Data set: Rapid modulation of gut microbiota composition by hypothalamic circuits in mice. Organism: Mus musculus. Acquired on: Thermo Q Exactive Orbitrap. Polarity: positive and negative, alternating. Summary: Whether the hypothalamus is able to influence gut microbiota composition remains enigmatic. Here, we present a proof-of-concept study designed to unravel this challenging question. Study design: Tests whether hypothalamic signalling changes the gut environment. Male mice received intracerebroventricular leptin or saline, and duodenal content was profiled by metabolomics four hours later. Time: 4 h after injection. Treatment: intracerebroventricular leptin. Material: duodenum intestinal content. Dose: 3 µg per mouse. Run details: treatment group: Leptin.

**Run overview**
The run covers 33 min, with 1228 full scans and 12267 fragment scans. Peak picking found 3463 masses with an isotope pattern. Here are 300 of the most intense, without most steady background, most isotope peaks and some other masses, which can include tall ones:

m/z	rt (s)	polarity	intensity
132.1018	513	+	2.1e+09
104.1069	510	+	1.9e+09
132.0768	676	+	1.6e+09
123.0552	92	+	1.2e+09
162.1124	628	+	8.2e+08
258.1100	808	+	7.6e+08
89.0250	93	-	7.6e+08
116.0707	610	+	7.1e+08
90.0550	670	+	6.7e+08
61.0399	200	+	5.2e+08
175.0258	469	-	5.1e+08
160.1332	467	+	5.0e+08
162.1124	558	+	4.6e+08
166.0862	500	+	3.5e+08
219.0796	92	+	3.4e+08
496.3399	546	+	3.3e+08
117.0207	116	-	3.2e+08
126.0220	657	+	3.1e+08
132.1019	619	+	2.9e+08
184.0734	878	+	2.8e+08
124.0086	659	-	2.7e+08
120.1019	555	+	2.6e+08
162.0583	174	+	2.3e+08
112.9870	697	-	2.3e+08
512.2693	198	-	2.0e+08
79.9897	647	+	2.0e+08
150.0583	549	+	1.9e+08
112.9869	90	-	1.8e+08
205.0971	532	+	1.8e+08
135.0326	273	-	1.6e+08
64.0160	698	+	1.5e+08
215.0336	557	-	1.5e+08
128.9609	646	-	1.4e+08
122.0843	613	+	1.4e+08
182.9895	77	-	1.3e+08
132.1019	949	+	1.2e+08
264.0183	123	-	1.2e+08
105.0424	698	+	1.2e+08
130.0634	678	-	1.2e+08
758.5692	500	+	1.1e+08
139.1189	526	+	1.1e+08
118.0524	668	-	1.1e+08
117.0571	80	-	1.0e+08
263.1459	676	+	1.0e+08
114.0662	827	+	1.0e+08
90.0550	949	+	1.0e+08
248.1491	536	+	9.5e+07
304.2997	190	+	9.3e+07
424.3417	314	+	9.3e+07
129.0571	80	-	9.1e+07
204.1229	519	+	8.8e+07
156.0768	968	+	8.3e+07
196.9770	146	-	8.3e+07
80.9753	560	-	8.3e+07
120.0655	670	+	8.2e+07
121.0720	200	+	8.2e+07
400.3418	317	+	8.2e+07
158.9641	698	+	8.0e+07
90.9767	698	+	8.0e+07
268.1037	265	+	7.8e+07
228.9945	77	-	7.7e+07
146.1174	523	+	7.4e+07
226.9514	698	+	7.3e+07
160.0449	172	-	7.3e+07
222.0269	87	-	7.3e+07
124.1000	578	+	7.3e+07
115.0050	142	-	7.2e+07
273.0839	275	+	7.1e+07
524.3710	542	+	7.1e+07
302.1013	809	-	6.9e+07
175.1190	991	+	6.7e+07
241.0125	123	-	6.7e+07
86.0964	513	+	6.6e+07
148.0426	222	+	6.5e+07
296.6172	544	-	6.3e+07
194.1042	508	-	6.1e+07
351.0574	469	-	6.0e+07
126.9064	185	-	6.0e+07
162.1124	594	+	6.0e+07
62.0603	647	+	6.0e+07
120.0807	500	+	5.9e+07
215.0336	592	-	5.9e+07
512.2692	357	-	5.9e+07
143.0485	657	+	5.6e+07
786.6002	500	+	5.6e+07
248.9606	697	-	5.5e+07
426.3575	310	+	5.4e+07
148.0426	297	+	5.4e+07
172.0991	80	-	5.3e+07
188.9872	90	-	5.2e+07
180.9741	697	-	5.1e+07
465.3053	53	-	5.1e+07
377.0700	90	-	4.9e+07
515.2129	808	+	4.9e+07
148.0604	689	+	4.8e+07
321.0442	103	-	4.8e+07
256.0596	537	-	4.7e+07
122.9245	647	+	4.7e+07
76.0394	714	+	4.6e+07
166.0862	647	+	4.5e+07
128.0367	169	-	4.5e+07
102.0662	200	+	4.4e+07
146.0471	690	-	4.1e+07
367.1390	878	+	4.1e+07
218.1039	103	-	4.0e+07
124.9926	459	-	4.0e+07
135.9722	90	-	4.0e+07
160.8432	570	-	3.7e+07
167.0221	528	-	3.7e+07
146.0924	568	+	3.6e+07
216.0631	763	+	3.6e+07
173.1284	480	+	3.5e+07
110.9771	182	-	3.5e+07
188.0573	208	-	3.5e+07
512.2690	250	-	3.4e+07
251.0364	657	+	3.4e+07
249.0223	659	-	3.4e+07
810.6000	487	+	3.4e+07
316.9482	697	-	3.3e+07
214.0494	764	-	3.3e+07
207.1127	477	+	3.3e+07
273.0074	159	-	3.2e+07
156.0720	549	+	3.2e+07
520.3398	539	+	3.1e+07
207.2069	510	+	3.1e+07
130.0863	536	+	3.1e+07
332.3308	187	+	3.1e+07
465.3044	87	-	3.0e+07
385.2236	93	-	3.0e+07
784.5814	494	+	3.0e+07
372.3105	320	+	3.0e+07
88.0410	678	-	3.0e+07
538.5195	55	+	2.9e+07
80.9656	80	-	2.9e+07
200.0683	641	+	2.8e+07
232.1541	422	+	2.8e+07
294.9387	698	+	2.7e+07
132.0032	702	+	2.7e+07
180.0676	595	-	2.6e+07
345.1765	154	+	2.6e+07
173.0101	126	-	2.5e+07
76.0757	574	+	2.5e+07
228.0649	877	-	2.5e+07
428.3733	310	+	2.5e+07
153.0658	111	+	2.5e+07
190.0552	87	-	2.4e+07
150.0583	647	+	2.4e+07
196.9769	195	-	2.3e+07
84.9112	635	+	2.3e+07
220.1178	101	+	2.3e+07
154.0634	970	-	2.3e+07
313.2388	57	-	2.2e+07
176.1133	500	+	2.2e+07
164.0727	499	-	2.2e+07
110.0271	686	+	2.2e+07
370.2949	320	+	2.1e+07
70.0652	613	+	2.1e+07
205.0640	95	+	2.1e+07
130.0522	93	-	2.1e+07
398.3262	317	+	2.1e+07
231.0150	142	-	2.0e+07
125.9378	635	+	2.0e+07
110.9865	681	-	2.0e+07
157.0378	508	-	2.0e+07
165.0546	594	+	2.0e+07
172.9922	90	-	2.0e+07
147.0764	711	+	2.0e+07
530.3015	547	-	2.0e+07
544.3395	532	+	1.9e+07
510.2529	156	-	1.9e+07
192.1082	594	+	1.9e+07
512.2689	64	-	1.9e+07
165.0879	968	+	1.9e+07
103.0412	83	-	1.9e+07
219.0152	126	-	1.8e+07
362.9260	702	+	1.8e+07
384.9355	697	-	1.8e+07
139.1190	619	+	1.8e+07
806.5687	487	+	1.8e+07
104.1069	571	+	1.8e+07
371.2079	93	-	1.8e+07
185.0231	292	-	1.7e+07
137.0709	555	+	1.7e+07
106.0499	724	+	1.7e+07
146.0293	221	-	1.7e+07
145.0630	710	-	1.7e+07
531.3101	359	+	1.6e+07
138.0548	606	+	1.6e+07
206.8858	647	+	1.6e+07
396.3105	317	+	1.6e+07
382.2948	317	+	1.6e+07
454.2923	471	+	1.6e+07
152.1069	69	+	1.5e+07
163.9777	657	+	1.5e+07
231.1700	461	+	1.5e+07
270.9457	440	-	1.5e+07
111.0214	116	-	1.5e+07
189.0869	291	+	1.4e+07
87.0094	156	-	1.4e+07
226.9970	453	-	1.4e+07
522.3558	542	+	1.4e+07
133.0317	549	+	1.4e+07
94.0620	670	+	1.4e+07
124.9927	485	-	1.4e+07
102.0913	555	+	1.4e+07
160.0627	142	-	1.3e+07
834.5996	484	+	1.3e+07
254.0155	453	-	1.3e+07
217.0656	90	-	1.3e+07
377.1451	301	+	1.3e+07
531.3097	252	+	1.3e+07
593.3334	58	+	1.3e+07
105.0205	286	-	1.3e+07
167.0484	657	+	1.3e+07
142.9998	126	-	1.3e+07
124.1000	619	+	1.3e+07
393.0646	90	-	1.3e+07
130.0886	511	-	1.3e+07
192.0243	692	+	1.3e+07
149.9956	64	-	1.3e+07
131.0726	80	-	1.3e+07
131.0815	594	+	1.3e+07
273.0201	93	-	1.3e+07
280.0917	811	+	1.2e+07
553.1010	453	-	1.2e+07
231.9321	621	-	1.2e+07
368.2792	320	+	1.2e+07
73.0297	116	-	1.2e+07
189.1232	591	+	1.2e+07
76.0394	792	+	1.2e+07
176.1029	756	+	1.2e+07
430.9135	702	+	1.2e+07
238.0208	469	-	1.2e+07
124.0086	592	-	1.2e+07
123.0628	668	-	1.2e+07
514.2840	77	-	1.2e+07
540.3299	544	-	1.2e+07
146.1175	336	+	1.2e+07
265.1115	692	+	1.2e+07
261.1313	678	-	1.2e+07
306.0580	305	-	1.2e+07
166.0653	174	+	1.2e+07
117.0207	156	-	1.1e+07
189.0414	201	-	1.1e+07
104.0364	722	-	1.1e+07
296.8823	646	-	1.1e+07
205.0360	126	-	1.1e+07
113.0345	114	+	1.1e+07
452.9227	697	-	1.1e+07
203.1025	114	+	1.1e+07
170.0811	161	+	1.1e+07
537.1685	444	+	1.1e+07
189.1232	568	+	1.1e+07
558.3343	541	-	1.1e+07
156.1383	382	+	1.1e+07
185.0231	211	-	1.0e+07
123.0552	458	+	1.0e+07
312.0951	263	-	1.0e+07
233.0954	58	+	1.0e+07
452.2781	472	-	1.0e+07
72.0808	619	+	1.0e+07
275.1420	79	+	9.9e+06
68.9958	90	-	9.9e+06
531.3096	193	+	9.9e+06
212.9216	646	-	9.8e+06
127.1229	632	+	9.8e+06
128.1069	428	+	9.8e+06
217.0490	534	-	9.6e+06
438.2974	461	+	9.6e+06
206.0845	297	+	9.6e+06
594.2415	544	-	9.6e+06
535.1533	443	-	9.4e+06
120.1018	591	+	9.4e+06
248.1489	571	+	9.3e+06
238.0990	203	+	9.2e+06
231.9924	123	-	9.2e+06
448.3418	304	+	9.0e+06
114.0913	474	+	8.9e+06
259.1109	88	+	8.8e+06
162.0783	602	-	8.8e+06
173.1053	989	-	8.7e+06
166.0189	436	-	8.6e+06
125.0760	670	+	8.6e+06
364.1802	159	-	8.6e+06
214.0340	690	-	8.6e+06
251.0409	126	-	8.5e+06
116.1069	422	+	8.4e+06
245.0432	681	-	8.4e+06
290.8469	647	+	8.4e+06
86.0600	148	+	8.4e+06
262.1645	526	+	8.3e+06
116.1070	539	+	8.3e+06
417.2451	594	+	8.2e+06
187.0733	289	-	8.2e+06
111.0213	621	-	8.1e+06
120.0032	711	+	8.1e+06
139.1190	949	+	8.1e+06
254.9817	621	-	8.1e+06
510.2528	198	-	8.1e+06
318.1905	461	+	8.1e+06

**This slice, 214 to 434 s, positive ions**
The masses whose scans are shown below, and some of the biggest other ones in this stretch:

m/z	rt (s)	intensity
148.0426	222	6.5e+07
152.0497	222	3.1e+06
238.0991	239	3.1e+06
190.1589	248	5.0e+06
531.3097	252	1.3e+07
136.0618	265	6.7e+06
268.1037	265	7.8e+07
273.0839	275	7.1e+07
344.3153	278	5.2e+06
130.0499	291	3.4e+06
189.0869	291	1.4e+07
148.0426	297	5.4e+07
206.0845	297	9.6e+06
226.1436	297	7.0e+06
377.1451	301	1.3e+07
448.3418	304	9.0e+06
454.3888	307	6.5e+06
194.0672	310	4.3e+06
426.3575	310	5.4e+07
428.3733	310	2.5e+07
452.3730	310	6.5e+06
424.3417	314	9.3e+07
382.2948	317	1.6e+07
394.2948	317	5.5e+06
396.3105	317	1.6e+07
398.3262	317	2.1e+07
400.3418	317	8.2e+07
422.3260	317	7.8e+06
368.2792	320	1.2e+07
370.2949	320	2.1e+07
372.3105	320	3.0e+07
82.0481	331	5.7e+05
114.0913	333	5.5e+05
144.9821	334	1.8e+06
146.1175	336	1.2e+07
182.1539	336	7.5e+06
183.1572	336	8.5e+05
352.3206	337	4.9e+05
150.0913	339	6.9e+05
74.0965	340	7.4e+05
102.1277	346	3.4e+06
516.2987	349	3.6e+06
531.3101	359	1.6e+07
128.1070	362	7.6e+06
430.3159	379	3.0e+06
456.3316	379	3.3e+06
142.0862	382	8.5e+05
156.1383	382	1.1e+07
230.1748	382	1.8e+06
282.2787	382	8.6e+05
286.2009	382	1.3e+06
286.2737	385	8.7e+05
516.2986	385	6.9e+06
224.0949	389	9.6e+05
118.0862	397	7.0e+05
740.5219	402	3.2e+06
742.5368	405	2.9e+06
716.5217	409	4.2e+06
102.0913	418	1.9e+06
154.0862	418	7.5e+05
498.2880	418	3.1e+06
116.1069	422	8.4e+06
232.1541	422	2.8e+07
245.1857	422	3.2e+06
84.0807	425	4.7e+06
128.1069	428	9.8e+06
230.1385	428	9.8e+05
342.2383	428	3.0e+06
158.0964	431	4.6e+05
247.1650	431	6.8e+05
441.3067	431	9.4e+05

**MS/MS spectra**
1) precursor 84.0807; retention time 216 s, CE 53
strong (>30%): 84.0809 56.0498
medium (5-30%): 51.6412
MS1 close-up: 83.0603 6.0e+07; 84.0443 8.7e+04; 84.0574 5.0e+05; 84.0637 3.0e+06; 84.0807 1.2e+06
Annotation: Ion formula C5H10N+; adduct and structure open. This scan alone may not settle the call. The spectrum may be mixed.
Chance of each structure for C5H11NO [M+H-H2O]+: Isovaleramide, CC(C)CC(N)=O: 0.18 | N-Butylformamide, CCCCNC=O: 0.04 | something else: 0.78
Annotated peaks: 56.0498: C3H6N+ | 84.0809: C5H10N+ precursor

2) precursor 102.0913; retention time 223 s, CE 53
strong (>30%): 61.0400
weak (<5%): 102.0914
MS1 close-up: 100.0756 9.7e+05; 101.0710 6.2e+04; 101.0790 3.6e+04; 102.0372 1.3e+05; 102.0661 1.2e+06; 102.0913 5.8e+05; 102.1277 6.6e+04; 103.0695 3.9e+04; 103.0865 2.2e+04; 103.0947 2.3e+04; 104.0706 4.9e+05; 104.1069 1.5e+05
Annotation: Tentative composition C5H12NO+. This scan alone may not settle the call. Much of the strong signal is not assigned to this ion. The spectrum may be mixed.

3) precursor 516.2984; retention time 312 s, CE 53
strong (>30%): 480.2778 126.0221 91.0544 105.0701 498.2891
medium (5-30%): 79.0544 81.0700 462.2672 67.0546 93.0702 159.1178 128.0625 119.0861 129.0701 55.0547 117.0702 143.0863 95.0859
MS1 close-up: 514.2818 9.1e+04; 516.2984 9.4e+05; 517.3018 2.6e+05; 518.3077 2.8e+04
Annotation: Tentatively taurohyocholic acid, CC(CCC(=O)NCCS(=O)(=O)O)C1CCC2C3C(O)C(O)C4CC(O)CCC4(C)C3CCC12C or a related isomer (C26H45NO7S, [M+H]+). Likely class: Steroids and steroid derivatives.
Annotated peaks: 55.0547: C4H7+ | 67.0546: C5H7+ | 79.0544: C6H7+ | 81.0700: C6H9+ | 91.0544: C7H7+ | 93.0702: C7H9+ | 95.0859: C7H11+ | 105.0701: C8H9+ | 117.0702: C9H9+ | 119.0861: C9H11+ | 126.0221: C2H8NO3S+ | 128.0625: C10H8+• | 129.0701: C10H9+ | 143.0863: C11H11+ | 159.1178: C12H15+ | 462.2672: C26H40NO4S+ | 480.2778: C26H42NO5S+ | 498.2891: C26H44NO6S+

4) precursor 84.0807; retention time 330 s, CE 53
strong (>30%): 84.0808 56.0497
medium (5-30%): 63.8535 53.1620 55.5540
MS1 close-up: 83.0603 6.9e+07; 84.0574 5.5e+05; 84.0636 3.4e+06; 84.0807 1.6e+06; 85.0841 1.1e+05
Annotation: Ion formula C5H10N+; adduct and structure open. This scan alone may not settle the call. The spectrum may be mixed.

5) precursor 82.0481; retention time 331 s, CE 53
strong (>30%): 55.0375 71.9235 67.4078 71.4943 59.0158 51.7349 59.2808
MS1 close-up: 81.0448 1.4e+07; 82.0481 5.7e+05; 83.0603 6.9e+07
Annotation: Ion formula C4H5N2+; adduct and structure open. What was isolated is the M+1 isotope of that ion.

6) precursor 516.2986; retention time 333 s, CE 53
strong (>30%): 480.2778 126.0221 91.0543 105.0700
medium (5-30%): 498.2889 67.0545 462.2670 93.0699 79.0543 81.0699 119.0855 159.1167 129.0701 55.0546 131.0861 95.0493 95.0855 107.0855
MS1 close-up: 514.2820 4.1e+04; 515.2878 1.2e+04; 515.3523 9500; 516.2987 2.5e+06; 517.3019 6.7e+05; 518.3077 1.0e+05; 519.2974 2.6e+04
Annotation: Tentatively taurohyocholic acid, CC(CCC(=O)NCCS(=O)(=O)O)C1CCC2C3C(O)C(O)C4CC(O)CCC4(C)C3CCC12C or a related isomer (C26H45NO7S, [M+H]+). Likely class: Steroids and steroid derivatives.
Annotated peaks: 55.0546: C4H7+ | 67.0545: C5H7+ | 79.0543: C6H7+ | 81.0699: C6H9+ | 91.0543: C7H7+ | 93.0699: C7H9+ | 95.0493: C6H7O+ | 95.0855: C7H11+ | 105.0700: C8H9+ | 107.0855: C8H11+ | 119.0855: C9H11+ | 126.0221: C2H8NO3S+ | 129.0701: C10H9+ | 131.0861: C10H11+ | 159.1167: C12H15+ | 462.2670: C26H40NO4S+ | 480.2778: C26H42NO5S+ | 498.2889: C26H44NO6S+

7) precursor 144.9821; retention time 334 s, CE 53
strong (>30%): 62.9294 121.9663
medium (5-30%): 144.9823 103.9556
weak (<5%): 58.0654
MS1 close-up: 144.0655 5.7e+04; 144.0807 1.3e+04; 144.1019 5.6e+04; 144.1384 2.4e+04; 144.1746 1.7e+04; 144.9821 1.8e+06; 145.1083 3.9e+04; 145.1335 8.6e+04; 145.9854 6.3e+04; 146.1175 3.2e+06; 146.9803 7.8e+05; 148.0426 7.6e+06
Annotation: Reads as inorganic or metal-containing ion.

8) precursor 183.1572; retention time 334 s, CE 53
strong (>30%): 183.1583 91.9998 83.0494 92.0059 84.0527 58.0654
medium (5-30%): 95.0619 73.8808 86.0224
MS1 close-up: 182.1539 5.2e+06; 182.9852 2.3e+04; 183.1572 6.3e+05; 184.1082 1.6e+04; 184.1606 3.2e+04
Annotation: Ion formula C11H20NO+; adduct and structure open. What was isolated is the M+1 isotope of that ion.

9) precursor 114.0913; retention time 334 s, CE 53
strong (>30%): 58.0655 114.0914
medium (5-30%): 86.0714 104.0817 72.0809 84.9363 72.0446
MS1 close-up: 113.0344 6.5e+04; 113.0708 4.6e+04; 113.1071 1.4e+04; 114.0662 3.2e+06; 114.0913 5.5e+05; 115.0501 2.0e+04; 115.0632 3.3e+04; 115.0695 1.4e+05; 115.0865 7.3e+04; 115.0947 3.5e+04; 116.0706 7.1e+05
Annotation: C6H12NO+; most likely C6H11NO as [M+H]+. No structure assigned. The spectrum may be mixed.
Annotated peaks: 58.0655: C3H8N+ | 72.0446: C3H6NO+ | 72.0809: C4H10N+ | 114.0914: C6H12NO+ precursor

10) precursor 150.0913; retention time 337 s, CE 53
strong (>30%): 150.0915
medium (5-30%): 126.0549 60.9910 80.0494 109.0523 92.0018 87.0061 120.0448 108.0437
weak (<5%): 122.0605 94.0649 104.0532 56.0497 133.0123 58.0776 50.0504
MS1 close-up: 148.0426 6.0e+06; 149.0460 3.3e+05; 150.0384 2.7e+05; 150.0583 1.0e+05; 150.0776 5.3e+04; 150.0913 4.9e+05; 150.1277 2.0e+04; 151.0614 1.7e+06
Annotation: Ion formula C9H12NO+; adduct and structure open. This scan alone may not settle the call.

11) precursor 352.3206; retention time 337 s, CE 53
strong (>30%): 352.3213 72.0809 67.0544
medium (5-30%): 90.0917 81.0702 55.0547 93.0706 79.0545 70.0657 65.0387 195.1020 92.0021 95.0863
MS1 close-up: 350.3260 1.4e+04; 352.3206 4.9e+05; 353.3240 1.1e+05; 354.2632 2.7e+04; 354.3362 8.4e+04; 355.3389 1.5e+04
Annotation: Tentatively 2-(dimethylamino)ethyl (9Z,12Z)-octadeca-9,12-dienoate, CCCCCC=CCC=CCCCCCCCC(=O)OCCN(C)C or a related isomer (C22H41NO2, [M+H]+). Likely class: Fatty Acyls.
Annotated peaks: 55.0547: C4H7+ | 65.0387: C5H5+ | 67.0544: C5H7+ | 70.0657: C4H8N+ | 72.0809: C4H10N+ | 79.0545: C6H7+ | 81.0702: C6H9+ | 90.0917: C4H12NO+ | 93.0706: C7H9+ | 95.0863: C7H11+ | 352.3213: C22H42NO2+ precursor

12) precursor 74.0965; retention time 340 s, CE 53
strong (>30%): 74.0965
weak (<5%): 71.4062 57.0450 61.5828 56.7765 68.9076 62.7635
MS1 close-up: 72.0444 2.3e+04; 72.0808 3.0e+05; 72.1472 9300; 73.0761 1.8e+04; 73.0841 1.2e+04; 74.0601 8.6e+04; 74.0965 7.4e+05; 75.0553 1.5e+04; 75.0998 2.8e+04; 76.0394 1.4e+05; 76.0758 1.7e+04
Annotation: Ion formula C4H12N+; adduct and structure open. This scan alone may not settle the call.

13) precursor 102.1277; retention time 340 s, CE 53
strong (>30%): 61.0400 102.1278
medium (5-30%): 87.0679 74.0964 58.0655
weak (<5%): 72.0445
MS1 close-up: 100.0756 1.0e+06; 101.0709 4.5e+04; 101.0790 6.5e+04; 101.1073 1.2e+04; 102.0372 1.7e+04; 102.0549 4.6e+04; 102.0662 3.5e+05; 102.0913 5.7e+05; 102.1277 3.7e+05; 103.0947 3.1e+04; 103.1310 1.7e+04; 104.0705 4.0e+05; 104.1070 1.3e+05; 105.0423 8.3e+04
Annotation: Ion formula C6H16N+; adduct and structure open. Much of the strong signal is not assigned to this ion. The spectrum may be mixed.

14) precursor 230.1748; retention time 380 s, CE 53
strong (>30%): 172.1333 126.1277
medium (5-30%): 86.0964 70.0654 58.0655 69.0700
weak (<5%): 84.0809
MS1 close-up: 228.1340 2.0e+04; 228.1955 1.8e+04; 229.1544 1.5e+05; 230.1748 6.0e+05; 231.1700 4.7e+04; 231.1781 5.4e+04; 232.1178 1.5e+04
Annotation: C12H24NO3+; most likely C12H23NO3 as [M+H]+. No structure assigned. Likely class: Carboxylic acids and derivatives.
Chance of each structure for C12H23NO3 [M+H]+: 4-methyl-2-[(2-methyl-4-oxopentan-2-yl)amino]pentanoic acid, CC(=O)CC(C)(C)NC(CC(C)C)C(=O)O: 0.08 | CCC(C)C(NC(C)(C)CC(C)=O)C(=O)O (in silico): 0.05 | something else: 0.87
Annotated peaks: 58.0655: C3H8N+ | 69.0700: C5H9+ | 70.0654: C4H8N+ | 86.0964: C5H12N+ | 126.1277: C8H16N+ | 172.1333: C9H18NO2+

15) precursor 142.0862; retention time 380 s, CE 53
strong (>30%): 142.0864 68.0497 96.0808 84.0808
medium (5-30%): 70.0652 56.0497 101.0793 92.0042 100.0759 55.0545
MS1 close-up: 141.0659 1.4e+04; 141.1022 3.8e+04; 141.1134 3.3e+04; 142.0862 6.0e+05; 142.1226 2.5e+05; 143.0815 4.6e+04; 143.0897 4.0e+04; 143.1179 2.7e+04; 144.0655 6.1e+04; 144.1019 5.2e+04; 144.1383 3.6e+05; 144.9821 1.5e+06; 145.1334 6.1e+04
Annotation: Ion formula C7H12NO2+; adduct and structure open.
Annotated peaks: 55.0545: C4H7+ | 56.0497: C3H6N+ | 68.0497: C4H6N+ | 70.0652: C4H8N+ | 84.0808: C5H10N+ | 96.0808: C6H10N+ | 100.0759: C5H10NO+ | 142.0864: C7H12NO2+ precursor

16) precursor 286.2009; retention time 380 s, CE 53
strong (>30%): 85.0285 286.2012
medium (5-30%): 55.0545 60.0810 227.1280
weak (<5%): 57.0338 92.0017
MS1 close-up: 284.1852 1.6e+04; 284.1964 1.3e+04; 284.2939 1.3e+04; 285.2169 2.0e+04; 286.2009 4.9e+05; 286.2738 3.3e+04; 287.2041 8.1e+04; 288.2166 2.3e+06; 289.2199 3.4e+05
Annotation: Ion formula C15H28NO4+; adduct and structure open. Likely class: Fatty Acyls.
Annotated peaks: 55.0545: C4H7+ | 57.0338: C3H5O+ | 60.0810: C3H10N+ | 85.0285: C4H5O2+ | 227.1280: C12H19O4+ | 286.2012: C15H28NO4+ precursor

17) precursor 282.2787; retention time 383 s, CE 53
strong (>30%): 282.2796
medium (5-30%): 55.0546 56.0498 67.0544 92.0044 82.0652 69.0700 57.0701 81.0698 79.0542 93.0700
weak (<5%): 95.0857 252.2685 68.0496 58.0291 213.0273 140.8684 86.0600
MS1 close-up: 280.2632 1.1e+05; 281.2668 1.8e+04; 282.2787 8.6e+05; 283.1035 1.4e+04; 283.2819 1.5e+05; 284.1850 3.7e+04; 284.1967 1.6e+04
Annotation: Ion formula C18H36NO+; adduct and structure open.
Annotated peaks: 55.0546: C4H7+ | 56.0498: C3H6N+ | 57.0701: C4H9+ | 58.0291: C2H4NO+ | 67.0544: C5H7+ | 68.0496: C4H6N+ | 69.0700: C5H9+ | 79.0542: C6H7+ | 81.0698: C6H9+ | 82.0652: C5H8N+ | 86.0600: C4H8NO+ | 93.0700: C7H9+ | 95.0857: C7H11+ | 252.2685: C17H34N+ | 282.2796: C18H36NO+ precursor

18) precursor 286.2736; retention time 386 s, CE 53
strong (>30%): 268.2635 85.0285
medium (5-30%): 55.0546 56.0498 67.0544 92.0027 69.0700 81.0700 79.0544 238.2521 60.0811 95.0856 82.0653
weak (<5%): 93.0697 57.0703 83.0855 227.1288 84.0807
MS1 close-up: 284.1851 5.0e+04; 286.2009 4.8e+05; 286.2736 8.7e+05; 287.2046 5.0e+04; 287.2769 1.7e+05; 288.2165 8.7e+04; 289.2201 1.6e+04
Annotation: C17H36NO2+; most likely C17H35NO2 as [M+H]+. No structure assigned.
Chance of each structure for C17H35NO2 [M+H]+: CCCCCCCCCCCC1CCC(O)C(CO)N1 (in silico): 0.10 | something else: 0.90
Annotated peaks: 55.0546: C4H7+ | 56.0498: C3H6N+ | 57.0703: C4H9+ | 60.0811: C3H10N+ | 67.0544: C5H7+ | 69.0700: C5H9+ | 79.0544: C6H7+ | 81.0700: C6H9+ | 82.0653: C5H8N+ | 85.0285: C4H5O2+ | 93.0697: C7H9+ | 95.0856: C7H11+ | 268.2635: C17H34NO+

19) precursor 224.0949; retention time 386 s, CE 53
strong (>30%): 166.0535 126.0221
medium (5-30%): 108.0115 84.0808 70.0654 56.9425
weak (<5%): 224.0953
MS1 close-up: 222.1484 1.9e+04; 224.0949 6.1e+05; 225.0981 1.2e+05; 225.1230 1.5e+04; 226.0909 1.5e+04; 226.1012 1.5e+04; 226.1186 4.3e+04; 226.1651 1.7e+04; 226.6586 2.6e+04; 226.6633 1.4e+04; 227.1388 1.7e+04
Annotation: Precursor ion composition C8H18NO4S+; no structure assigned.
Annotated peaks: 70.0654: C4H8N+ | 84.0808: C5H10N+ | 108.0115: C2H6NO2S+ | 126.0221: C2H8NO3S+ | 166.0535: C5H12NO3S+ | 224.0953: C8H18NO4S+ precursor

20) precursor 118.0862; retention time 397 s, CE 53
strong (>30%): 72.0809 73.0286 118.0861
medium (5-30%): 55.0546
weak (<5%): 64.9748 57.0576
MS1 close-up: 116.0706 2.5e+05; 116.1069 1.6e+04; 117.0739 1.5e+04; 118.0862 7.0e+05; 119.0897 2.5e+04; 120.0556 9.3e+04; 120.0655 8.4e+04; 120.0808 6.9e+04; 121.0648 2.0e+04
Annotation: Ion formula C5H12NO2+; adduct and structure open. Likely class: Carboxylic acids and derivatives.
Annotated peaks: 55.0546: C4H7+ | 72.0809: C4H10N+ | 73.0286: C3H5O2+ | 118.0861: C5H12NO2+ precursor

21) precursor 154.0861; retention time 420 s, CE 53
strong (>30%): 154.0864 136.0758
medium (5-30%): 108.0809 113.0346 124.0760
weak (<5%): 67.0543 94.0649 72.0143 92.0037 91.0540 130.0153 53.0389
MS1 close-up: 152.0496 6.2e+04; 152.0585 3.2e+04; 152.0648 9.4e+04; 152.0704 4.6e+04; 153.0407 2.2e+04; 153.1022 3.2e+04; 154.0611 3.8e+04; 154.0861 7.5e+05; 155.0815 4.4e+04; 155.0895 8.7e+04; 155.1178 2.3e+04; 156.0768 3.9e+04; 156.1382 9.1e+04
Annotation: C8H12NO2+; most likely C8H11NO2 as [M+H]+. No structure assigned. Likely class: Pyridines and derivatives.
Chance of each structure for C8H11NO2 [M+H]+: 4-Deoxypyridoxine, Cc1ncc(CO)c(C)c1O: 0.36 | 5-(hydroxymethyl)-2,6-dimethylpyridin-3-ol, Cc1nc(C)c(CO)cc1O: 0.04 | 4-(hydroxymethyl)-2,5-dimethylpyridin-3-ol, Cc1cnc(C)c(O)c1CO: 0.03 | something else: 0.57
Annotated peaks: 53.0389: C4H5+ | 67.0543: C5H7+ | 91.0540: C7H7+ | 94.0649: C6H8N+ | 108.0809: C7H10N+ | 124.0760: C7H10NO+ | 136.0758: C8H10NO+ | 154.0864: C8H12NO2+ precursor

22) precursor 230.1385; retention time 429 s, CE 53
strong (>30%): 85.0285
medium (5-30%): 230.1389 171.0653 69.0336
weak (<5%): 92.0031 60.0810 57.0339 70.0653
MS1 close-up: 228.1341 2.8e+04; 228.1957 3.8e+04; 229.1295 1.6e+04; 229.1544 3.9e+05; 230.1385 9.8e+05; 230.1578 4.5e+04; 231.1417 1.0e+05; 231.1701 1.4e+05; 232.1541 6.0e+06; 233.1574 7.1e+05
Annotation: [M+H]+ of CAR 4:1, C11H19NO4 (rule-based lipid annotation). The chain is known only by its carbons and double bonds.
Annotated peaks: 60.0810: C3H10N+ | 69.0336: C4H5O+ | 85.0285: C4H5O2+ | 171.0653: C8H11O4+ | 230.1389: C11H20NO4+ precursor

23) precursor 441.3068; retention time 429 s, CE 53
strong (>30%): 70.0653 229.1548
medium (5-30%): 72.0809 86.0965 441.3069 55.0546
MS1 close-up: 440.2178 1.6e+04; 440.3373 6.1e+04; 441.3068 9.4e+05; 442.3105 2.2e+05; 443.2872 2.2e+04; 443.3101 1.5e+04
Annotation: C22H41N4O5+; most likely C22H40N4O5 as [M+H]+. No structure assigned.
Chance of each structure for C22H40N4O5 [M+H]+: CCC(C)C(N)C(=O)NC(C(=O)N1CCCC1C(=O)NC(C(=O)O)C(C)CC)C(C)C (in silico): 0.13 | something else: 0.87
Annotated peaks: 55.0546: C4H7+ | 70.0653: C4H8N+ | 72.0809: C4H10N+ | 86.0965: C5H12N+ | 229.1548: C11H21N2O3+ | 441.3069: C22H41N4O5+ precursor

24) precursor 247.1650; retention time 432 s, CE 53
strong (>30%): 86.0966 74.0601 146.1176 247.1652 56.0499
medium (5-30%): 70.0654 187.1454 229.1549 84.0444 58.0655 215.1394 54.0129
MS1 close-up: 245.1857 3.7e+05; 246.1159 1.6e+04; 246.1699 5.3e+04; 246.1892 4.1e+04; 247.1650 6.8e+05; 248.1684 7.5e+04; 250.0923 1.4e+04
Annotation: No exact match. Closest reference: Thr-Ile, CCC(C)C(NC(=O)C(N)C(C)O)C(=O)O ([M+H]+ 233.1496), shifted by +14.0157 (+CH2). So [M+H]+ of C11H22N2O4. Likely change: one more CH2 (methylated form or homolog). The formula is firmer than the structure.
Annotated peaks: 56.0499: C3H6N+ | 58.0655: C3H8N+ | 70.0654: C4H8N+ | 74.0601: C3H8NO+ | 84.0444: C4H6NO+ | 86.0966: C5H12N+ | 146.1176: C7H16NO2+ | 215.1394: C10H19N2O3+ | 229.1549: C11H21N2O3+ | 247.1652: C11H23N2O4+ precursor

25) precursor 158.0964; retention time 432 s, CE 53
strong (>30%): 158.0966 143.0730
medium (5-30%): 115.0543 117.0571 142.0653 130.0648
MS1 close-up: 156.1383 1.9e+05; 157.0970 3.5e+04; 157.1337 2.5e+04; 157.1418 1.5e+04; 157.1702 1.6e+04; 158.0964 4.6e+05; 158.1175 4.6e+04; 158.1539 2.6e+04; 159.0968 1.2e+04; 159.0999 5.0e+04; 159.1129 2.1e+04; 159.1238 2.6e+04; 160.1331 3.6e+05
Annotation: Ion formula C11H12N+; adduct and structure open. Possibly formed in the source.
Annotated peaks: 115.0543: C9H7+ | 117.0571: C8H7N+• | 130.0648: C9H8N+ | 142.0653: C10H8N+ | 143.0730: C10H9N+• | 158.0966: C11H12N+ precursor

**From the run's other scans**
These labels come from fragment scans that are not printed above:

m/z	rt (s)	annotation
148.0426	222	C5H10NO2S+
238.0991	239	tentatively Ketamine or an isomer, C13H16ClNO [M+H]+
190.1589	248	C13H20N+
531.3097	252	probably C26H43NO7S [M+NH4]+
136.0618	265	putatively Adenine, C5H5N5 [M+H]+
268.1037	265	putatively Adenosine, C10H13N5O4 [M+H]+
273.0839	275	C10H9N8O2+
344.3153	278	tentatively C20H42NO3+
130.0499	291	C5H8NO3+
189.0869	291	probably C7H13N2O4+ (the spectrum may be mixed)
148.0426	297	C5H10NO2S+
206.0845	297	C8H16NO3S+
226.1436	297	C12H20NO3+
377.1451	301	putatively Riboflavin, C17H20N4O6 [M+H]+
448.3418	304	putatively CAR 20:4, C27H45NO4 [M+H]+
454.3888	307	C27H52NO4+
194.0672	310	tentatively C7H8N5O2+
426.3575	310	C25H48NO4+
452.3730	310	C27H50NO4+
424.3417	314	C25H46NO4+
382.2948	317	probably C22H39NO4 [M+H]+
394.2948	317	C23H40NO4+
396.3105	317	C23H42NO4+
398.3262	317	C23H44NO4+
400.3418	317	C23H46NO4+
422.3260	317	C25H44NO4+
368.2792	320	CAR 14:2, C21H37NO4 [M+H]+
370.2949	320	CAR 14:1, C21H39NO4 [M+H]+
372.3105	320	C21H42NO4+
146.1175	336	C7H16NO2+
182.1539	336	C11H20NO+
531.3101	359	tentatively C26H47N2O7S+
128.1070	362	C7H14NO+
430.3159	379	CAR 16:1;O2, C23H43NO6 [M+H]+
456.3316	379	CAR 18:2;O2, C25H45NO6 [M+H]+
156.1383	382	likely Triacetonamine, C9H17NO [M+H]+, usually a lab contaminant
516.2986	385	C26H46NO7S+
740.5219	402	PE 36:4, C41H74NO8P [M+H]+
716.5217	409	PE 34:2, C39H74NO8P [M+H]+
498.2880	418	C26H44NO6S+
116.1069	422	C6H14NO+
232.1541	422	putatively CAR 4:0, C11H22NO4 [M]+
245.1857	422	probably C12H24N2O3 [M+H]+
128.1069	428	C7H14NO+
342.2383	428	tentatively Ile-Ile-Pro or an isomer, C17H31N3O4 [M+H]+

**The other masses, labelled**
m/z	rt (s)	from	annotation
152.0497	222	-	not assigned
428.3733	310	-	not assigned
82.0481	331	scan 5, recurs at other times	perhaps an isotope peak of C4H5N2+ (perhaps background, or a peak's tail)
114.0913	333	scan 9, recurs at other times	probably C6H11NO [M+H]+ (the spectrum may be mixed) (perhaps background, or a peak's tail)
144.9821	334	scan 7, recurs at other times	probably an inorganic or metal-containing ion (perhaps background, or a peak's tail)
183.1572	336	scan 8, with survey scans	probably an isotope peak of 182.1539
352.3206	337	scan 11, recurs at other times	tentatively 2-(dimethylamino)ethyl (9Z,12Z)-octadeca-9,12-dienoate or an isomer, C22H41NO2 [M+H]+ (perhaps background, or a peak's tail)
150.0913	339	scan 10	probably C9H12NO+
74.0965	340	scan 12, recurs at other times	probably C4H12N+ (perhaps background, or a peak's tail)
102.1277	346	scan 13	probably C6H16N+ (the spectrum may be mixed)
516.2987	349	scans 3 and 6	tentatively taurohyocholic acid or an isomer, C26H45NO7S [M+H]+
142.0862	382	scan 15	C7H12NO2+
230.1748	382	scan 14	probably C12H23NO3 [M+H]+
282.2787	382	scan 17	C18H36NO+
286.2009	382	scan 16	C15H28NO4+
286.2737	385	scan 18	probably C17H35NO2 [M+H]+
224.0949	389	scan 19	C8H18NO4S+
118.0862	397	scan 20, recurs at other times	C5H12NO2+ (perhaps background, or a peak's tail)
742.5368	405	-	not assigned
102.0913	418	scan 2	tentatively C5H12NO+ (the spectrum may be mixed)
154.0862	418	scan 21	probably C8H11NO2 [M+H]+
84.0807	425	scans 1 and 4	probably C5H10N+ (the spectrum may be mixed)
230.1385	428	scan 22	CAR 4:1, C11H19NO4 [M+H]+
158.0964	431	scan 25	C11H12N+
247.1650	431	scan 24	probably C11H22N2O4 [M+H]+
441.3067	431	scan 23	probably C22H40N4O5 [M+H]+